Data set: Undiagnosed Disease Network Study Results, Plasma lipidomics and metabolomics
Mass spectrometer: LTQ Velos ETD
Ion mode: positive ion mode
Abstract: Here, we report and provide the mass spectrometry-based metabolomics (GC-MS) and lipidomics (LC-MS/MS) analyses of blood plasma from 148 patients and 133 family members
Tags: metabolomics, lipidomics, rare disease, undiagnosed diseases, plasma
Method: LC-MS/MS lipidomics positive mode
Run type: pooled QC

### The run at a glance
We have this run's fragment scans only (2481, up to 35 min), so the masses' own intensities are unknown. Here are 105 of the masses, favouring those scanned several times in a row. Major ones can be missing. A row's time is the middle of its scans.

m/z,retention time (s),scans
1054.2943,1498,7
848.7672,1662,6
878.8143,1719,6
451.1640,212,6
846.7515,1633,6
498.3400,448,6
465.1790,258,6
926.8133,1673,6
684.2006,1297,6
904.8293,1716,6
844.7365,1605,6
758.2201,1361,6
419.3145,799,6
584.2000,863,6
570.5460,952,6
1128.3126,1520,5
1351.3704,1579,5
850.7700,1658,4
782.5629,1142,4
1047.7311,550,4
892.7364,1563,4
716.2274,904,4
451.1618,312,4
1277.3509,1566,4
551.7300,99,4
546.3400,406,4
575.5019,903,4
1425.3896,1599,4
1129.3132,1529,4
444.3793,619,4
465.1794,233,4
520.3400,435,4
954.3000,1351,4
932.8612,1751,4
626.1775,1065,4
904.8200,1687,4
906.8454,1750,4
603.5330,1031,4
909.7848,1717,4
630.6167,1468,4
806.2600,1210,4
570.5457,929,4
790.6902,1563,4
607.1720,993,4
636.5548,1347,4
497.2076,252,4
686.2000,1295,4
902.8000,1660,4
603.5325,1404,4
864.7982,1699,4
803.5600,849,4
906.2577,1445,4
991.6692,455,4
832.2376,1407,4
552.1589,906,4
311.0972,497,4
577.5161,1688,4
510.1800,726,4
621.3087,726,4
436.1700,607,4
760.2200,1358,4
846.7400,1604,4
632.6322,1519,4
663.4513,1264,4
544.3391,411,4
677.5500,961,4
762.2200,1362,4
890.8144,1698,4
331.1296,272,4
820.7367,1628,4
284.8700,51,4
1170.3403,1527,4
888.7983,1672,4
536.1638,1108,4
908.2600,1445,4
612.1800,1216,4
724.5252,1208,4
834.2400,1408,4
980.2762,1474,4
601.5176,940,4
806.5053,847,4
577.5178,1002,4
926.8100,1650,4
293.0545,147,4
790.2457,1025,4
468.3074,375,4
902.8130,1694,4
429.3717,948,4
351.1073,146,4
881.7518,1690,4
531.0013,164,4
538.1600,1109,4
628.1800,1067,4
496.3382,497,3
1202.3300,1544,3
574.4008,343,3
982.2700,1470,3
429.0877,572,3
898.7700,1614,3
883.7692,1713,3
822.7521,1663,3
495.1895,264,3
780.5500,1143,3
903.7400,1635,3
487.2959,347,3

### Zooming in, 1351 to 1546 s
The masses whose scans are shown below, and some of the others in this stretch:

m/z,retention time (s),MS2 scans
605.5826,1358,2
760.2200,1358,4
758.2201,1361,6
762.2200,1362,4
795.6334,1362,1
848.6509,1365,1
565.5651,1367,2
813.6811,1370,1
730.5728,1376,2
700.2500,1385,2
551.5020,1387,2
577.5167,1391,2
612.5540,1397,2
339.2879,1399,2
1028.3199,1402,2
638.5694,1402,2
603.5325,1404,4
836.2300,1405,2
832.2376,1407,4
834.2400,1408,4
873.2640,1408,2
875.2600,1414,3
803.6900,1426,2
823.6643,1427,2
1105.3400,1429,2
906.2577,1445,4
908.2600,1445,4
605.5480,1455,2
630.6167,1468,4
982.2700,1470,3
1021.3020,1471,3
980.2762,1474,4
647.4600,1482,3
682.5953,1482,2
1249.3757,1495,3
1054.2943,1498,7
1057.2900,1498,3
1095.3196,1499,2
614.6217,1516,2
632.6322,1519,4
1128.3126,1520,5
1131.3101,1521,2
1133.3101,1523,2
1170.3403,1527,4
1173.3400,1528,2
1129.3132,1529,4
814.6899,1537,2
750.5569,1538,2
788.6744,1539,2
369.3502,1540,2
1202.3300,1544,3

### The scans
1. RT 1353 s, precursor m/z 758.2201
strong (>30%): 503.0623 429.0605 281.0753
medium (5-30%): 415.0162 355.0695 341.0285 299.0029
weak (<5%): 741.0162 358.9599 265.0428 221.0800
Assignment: Reads as siloxane background ion. A better scan would help confirm this. Estimated probability 0.93.

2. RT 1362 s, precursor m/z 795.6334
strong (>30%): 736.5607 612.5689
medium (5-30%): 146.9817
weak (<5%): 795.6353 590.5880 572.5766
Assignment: C44H89N2NaO6P+; most likely C44H89N2O6P as [M+Na]+. No structure assigned. Estimated probability 0.76.
Fragment ions: 146.9817 = C2H5NaO4P+ | 736.5607 = C41H80NNaO6P+ loss of C3H9N | 795.6353 = precursor

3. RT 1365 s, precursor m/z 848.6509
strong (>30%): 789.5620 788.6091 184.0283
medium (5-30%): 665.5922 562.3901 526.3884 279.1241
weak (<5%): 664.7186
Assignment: Best ion formula, uncertain: C50H91NO7P+. A better scan would help confirm this. Estimated probability 0.78.
Fragment ions: 184.0283 = C8H9O3P+• | 279.1241 = C18H17NO2+• | 788.6091 = C48H85O6P+•

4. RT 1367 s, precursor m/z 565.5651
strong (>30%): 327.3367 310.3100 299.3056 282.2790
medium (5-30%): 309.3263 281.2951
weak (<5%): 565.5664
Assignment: Likely N-[2-(hexadecanoylamino)ethyl]octadecanamide, CCCCCCCCCCCCCCCCCC(=O)NCCNC(=O)CCCCCCCCCCCCCCC or a close isomer (C36H72N2O2, [M+H]+). Estimated probability 0.73.
Fragment ions: 281.2951 = C18H37N2+ | 282.2790 = C18H36NO+ | 299.3056 = C18H39N2O+ | 309.3263 = C20H41N2+ | 310.3100 = C20H40NO+ | 327.3367 = C20H43N2O+ | 565.5664 = precursor

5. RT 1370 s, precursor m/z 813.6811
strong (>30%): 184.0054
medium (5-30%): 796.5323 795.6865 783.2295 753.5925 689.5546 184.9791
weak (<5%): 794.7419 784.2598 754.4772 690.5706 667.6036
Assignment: The ion is C47H94N2O6P+. A better scan would help confirm this.

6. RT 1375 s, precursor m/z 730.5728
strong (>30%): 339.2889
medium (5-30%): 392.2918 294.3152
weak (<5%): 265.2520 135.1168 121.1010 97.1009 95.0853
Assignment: The ion is C41H81NO7P+. Estimated probability 1.00.
Fragment ions: 294.3152 = C20H40N+ | 339.2889 = C21H39O3+ | 392.2918 = C20H43NO4P+

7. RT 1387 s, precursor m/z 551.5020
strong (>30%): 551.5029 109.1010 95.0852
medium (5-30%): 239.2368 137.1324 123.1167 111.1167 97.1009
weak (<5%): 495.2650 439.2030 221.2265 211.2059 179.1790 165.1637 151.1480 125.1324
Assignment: The ion is C35H67O4+. Estimated probability 1.00.
Fragment ions: 95.0852 = C7H11+ | 97.1009 = C7H13+ | 109.1010 = C8H13+ | 111.1167 = C8H15+ | 123.1167 = C9H15+ | 125.1324 = C9H17+ | 137.1324 = C10H17+ | 151.1480 = C11H19+ | 165.1637 = C12H21+ | 221.2265 = C16H29+ | 239.2368 = C16H31O+ | 551.5029 = precursor

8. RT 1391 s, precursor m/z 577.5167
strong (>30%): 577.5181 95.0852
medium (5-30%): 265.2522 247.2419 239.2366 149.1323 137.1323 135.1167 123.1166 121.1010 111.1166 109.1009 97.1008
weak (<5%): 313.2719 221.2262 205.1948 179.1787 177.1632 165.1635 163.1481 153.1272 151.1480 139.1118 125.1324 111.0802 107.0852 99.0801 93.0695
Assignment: The ion is C37H69O4+. Estimated probability 1.00.
Fragment ions: 93.0695 = C7H9+ | 95.0852 = C7H11+ | 97.1008 = C7H13+ | 107.0852 = C8H11+ | 109.1009 = C8H13+ | 111.0802 = C7H11O+ | 111.1166 = C8H15+ | 121.1010 = C9H13+ | 123.1166 = C9H15+ | 125.1324 = C9H17+ | 135.1167 = C10H15+ | 137.1323 = C10H17+ | 139.1118 = C9H15O+ | 149.1323 = C11H17+ | 151.1480 = C11H19+ | 153.1272 = C10H17O+ | 163.1481 = C12H19+ | 165.1635 = C12H21+ | 179.1787 = C13H23+ | 221.2262 = C16H29+ | 239.2366 = C16H31O+ | 247.2419 = C18H31+ | 265.2522 = C18H33O+ | 577.5181 = precursor

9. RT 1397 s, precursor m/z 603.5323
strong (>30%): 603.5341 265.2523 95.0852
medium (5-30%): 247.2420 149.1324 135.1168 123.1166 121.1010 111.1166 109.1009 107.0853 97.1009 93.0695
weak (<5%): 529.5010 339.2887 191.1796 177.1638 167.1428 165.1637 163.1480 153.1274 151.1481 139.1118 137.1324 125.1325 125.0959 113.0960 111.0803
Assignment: C39H71O4+; most likely C39H72O5 as [M+H-H2O]+. No structure assigned. Estimated probability 0.96.
Fragment ions: 93.0695 = C7H9+ | 95.0852 = C7H11+ | 97.1009 = C7H13+ | 107.0853 = C8H11+ | 109.1009 = C8H13+ | 111.0803 = C7H11O+ | 111.1166 = C8H15+ | 113.0960 = C7H13O+ | 121.1010 = C9H13+ | 123.1166 = C9H15+ | 125.0959 = C8H13O+ | 125.1325 = C9H17+ | 135.1168 = C10H15+ | 137.1324 = C10H17+ | 139.1118 = C9H15O+ | 149.1324 = C11H17+ | 151.1481 = C11H19+ | 153.1274 = C10H17O+ | 163.1480 = C12H19+ | 165.1637 = C12H21+ | 167.1428 = C11H19O+ | 177.1638 = C13H21+ | 191.1796 = C14H23+ | 247.2420 = C18H31+ | 265.2523 = C18H33O+ | 339.2887 = C21H39O3+ | 603.5341 = precursor

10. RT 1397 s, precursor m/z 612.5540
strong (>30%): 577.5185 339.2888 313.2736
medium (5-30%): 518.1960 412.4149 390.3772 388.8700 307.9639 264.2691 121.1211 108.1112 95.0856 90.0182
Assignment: The ion is C37H74NO5+. Estimated probability 1.00.
Fragment ions: 95.0856 = C7H11+ | 264.2691 = C18H34N+ | 313.2736 = C19H37O3+ | 339.2888 = C21H39O3+ | 412.4149 = C26H54NO2+ | 577.5185 = C37H69O4+ loss of H2O + NH3

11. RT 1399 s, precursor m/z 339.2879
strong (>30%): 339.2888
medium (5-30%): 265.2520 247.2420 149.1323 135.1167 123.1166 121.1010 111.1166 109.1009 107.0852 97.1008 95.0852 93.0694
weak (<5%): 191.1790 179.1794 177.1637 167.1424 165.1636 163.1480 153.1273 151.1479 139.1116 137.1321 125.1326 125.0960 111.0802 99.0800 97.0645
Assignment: The ion is C21H39O3+. Estimated probability 1.00.
Fragment ions: 93.0694 = C7H9+ | 95.0852 = C7H11+ | 97.0645 = C6H9O+ | 97.1008 = C7H13+ | 99.0800 = C6H11O+ | 107.0852 = C8H11+ | 109.1009 = C8H13+ | 111.0802 = C7H11O+ | 111.1166 = C8H15+ | 121.1010 = C9H13+ | 123.1166 = C9H15+ | 125.0960 = C8H13O+ | 125.1326 = C9H17+ | 135.1167 = C10H15+ | 137.1321 = C10H17+ | 139.1116 = C9H15O+ | 149.1323 = C11H17+ | 151.1479 = C11H19+ | 153.1273 = C10H17O+ | 163.1480 = C12H19+ | 165.1636 = C12H21+ | 167.1424 = C11H19O+ | 177.1637 = C13H21+ | 179.1794 = C13H23+ | 191.1790 = C14H23+ | 247.2420 = C18H31+ loss of C3H8O3 | 265.2520 = C18H33O+ loss of C3H6O2 | 339.2888 = precursor

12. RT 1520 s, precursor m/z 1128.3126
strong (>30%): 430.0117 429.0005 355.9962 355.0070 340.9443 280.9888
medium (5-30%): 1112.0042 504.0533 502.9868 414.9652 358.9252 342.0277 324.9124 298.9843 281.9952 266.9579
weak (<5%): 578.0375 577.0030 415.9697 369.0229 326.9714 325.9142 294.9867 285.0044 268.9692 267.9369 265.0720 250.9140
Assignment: Reads as siloxane background ion. A better scan would help confirm this. Estimated probability 0.93.

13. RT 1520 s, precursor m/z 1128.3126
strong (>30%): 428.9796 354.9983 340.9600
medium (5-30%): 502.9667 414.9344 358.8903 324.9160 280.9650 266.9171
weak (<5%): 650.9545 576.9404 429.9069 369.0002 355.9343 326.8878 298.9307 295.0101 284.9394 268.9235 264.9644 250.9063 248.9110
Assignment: Reads as siloxane background ion. A better scan would help confirm this. Estimated probability 0.93.

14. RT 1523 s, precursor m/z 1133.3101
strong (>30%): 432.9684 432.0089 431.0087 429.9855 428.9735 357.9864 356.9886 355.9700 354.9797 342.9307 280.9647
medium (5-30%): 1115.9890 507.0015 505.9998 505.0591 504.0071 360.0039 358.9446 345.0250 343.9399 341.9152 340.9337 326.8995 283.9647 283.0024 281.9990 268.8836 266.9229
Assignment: Reads as siloxane background ion. A better scan would help confirm this. Estimated probability 0.93.

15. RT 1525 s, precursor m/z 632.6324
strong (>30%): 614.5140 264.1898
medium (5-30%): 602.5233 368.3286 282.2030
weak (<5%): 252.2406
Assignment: Reads as inorganic or metal-containing ion. A better scan would help confirm this. Estimated probability 0.78.

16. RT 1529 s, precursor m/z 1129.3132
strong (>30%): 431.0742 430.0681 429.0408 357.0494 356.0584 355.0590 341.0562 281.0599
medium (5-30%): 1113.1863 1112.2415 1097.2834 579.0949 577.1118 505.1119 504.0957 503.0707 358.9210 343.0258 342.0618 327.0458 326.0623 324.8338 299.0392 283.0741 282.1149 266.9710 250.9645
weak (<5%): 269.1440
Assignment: Reads as siloxane background ion. A better scan would help confirm this. Estimated probability 0.93.

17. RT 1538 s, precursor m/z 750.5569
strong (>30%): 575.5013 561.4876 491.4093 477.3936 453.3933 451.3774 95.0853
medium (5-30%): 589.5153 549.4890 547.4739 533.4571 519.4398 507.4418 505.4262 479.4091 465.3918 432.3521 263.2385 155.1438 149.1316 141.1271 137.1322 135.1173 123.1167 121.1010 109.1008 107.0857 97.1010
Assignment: By mass alone: 141.1271 C9H17O+, 137.1322 C10H17+, 135.1173 C10H15+, 123.1167 C9H15+, 121.1010 C9H13+, 109.1008 C8H13+, 107.0857 C8H11+, 97.1010 C7H13+, 95.0853 C7H11+.

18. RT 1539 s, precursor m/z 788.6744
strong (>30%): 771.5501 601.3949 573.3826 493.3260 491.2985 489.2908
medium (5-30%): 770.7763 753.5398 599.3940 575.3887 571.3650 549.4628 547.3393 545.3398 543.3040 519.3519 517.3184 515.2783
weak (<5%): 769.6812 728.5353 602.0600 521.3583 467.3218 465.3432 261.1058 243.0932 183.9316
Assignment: The ion is C49H90NO6+. A better scan would help confirm this. Much of the strong signal is not assigned to this ion.

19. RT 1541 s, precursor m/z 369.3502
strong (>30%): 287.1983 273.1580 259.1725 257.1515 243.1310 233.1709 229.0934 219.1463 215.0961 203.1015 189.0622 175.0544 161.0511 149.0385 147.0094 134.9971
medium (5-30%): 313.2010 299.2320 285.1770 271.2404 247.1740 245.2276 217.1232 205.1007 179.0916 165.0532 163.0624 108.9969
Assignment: The ion is C27H45+. A better scan would help confirm this. Much of the strong signal is not assigned to this ion.

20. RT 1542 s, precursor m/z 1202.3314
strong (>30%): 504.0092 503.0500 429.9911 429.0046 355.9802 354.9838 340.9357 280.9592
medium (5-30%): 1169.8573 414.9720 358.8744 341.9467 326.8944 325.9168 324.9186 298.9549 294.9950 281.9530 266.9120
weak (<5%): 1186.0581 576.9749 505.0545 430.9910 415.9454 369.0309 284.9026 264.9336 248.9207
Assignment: Reads as siloxane background ion. A better scan would help confirm this. Estimated probability 0.93.

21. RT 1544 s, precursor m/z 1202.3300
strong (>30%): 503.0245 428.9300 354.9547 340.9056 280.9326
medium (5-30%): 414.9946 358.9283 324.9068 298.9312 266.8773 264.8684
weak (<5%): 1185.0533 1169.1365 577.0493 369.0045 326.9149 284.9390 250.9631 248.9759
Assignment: Reads as siloxane background ion. A better scan would help confirm this. Estimated probability 0.93.

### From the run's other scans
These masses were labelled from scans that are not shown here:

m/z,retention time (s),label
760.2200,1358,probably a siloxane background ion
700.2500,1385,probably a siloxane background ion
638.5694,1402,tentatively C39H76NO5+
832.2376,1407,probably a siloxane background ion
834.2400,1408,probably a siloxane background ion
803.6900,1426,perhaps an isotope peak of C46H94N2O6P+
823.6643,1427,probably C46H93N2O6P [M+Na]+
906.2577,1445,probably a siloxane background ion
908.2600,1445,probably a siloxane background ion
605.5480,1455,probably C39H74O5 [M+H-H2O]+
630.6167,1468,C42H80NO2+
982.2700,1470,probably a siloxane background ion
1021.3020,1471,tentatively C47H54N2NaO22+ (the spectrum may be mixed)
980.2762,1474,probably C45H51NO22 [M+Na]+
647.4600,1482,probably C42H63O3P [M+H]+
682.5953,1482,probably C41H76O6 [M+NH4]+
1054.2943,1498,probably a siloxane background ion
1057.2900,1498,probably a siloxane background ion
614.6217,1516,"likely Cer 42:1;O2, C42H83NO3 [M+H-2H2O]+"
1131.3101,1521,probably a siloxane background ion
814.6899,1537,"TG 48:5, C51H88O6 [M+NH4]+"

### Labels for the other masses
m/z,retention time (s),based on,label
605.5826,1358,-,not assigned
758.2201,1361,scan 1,probably a siloxane background ion
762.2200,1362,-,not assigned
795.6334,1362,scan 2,probably C44H89N2O6P [M+Na]+
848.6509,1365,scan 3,tentatively C50H91NO7P+
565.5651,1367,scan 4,"likely N-[2-(hexadecanoylamino)ethyl]octadecanamide or an isomer, C36H72N2O2 [M+H]+, usually a lab contaminant"
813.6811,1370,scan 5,probably C47H94N2O6P+
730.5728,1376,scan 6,C41H81NO7P+
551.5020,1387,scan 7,C35H67O4+
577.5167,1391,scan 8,C37H69O4+
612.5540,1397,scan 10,C37H74NO5+
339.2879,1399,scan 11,C21H39O3+
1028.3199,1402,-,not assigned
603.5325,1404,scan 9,probably C39H72O5 [M+H-H2O]+
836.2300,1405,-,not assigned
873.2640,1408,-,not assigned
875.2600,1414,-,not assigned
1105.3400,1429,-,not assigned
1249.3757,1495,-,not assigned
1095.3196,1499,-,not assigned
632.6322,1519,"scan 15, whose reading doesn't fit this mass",not assigned
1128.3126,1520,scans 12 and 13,probably a siloxane background ion
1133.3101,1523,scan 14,probably a siloxane background ion
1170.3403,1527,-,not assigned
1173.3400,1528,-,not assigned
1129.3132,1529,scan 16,probably a siloxane background ion
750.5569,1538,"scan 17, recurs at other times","not assigned (perhaps background, or a peak's tail)"
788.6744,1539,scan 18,probably C49H90NO6+ (the spectrum may be mixed)
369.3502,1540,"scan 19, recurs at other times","probably C27H45+ (the spectrum may be mixed) (perhaps background, or a peak's tail)"
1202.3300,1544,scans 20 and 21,probably a siloxane background ion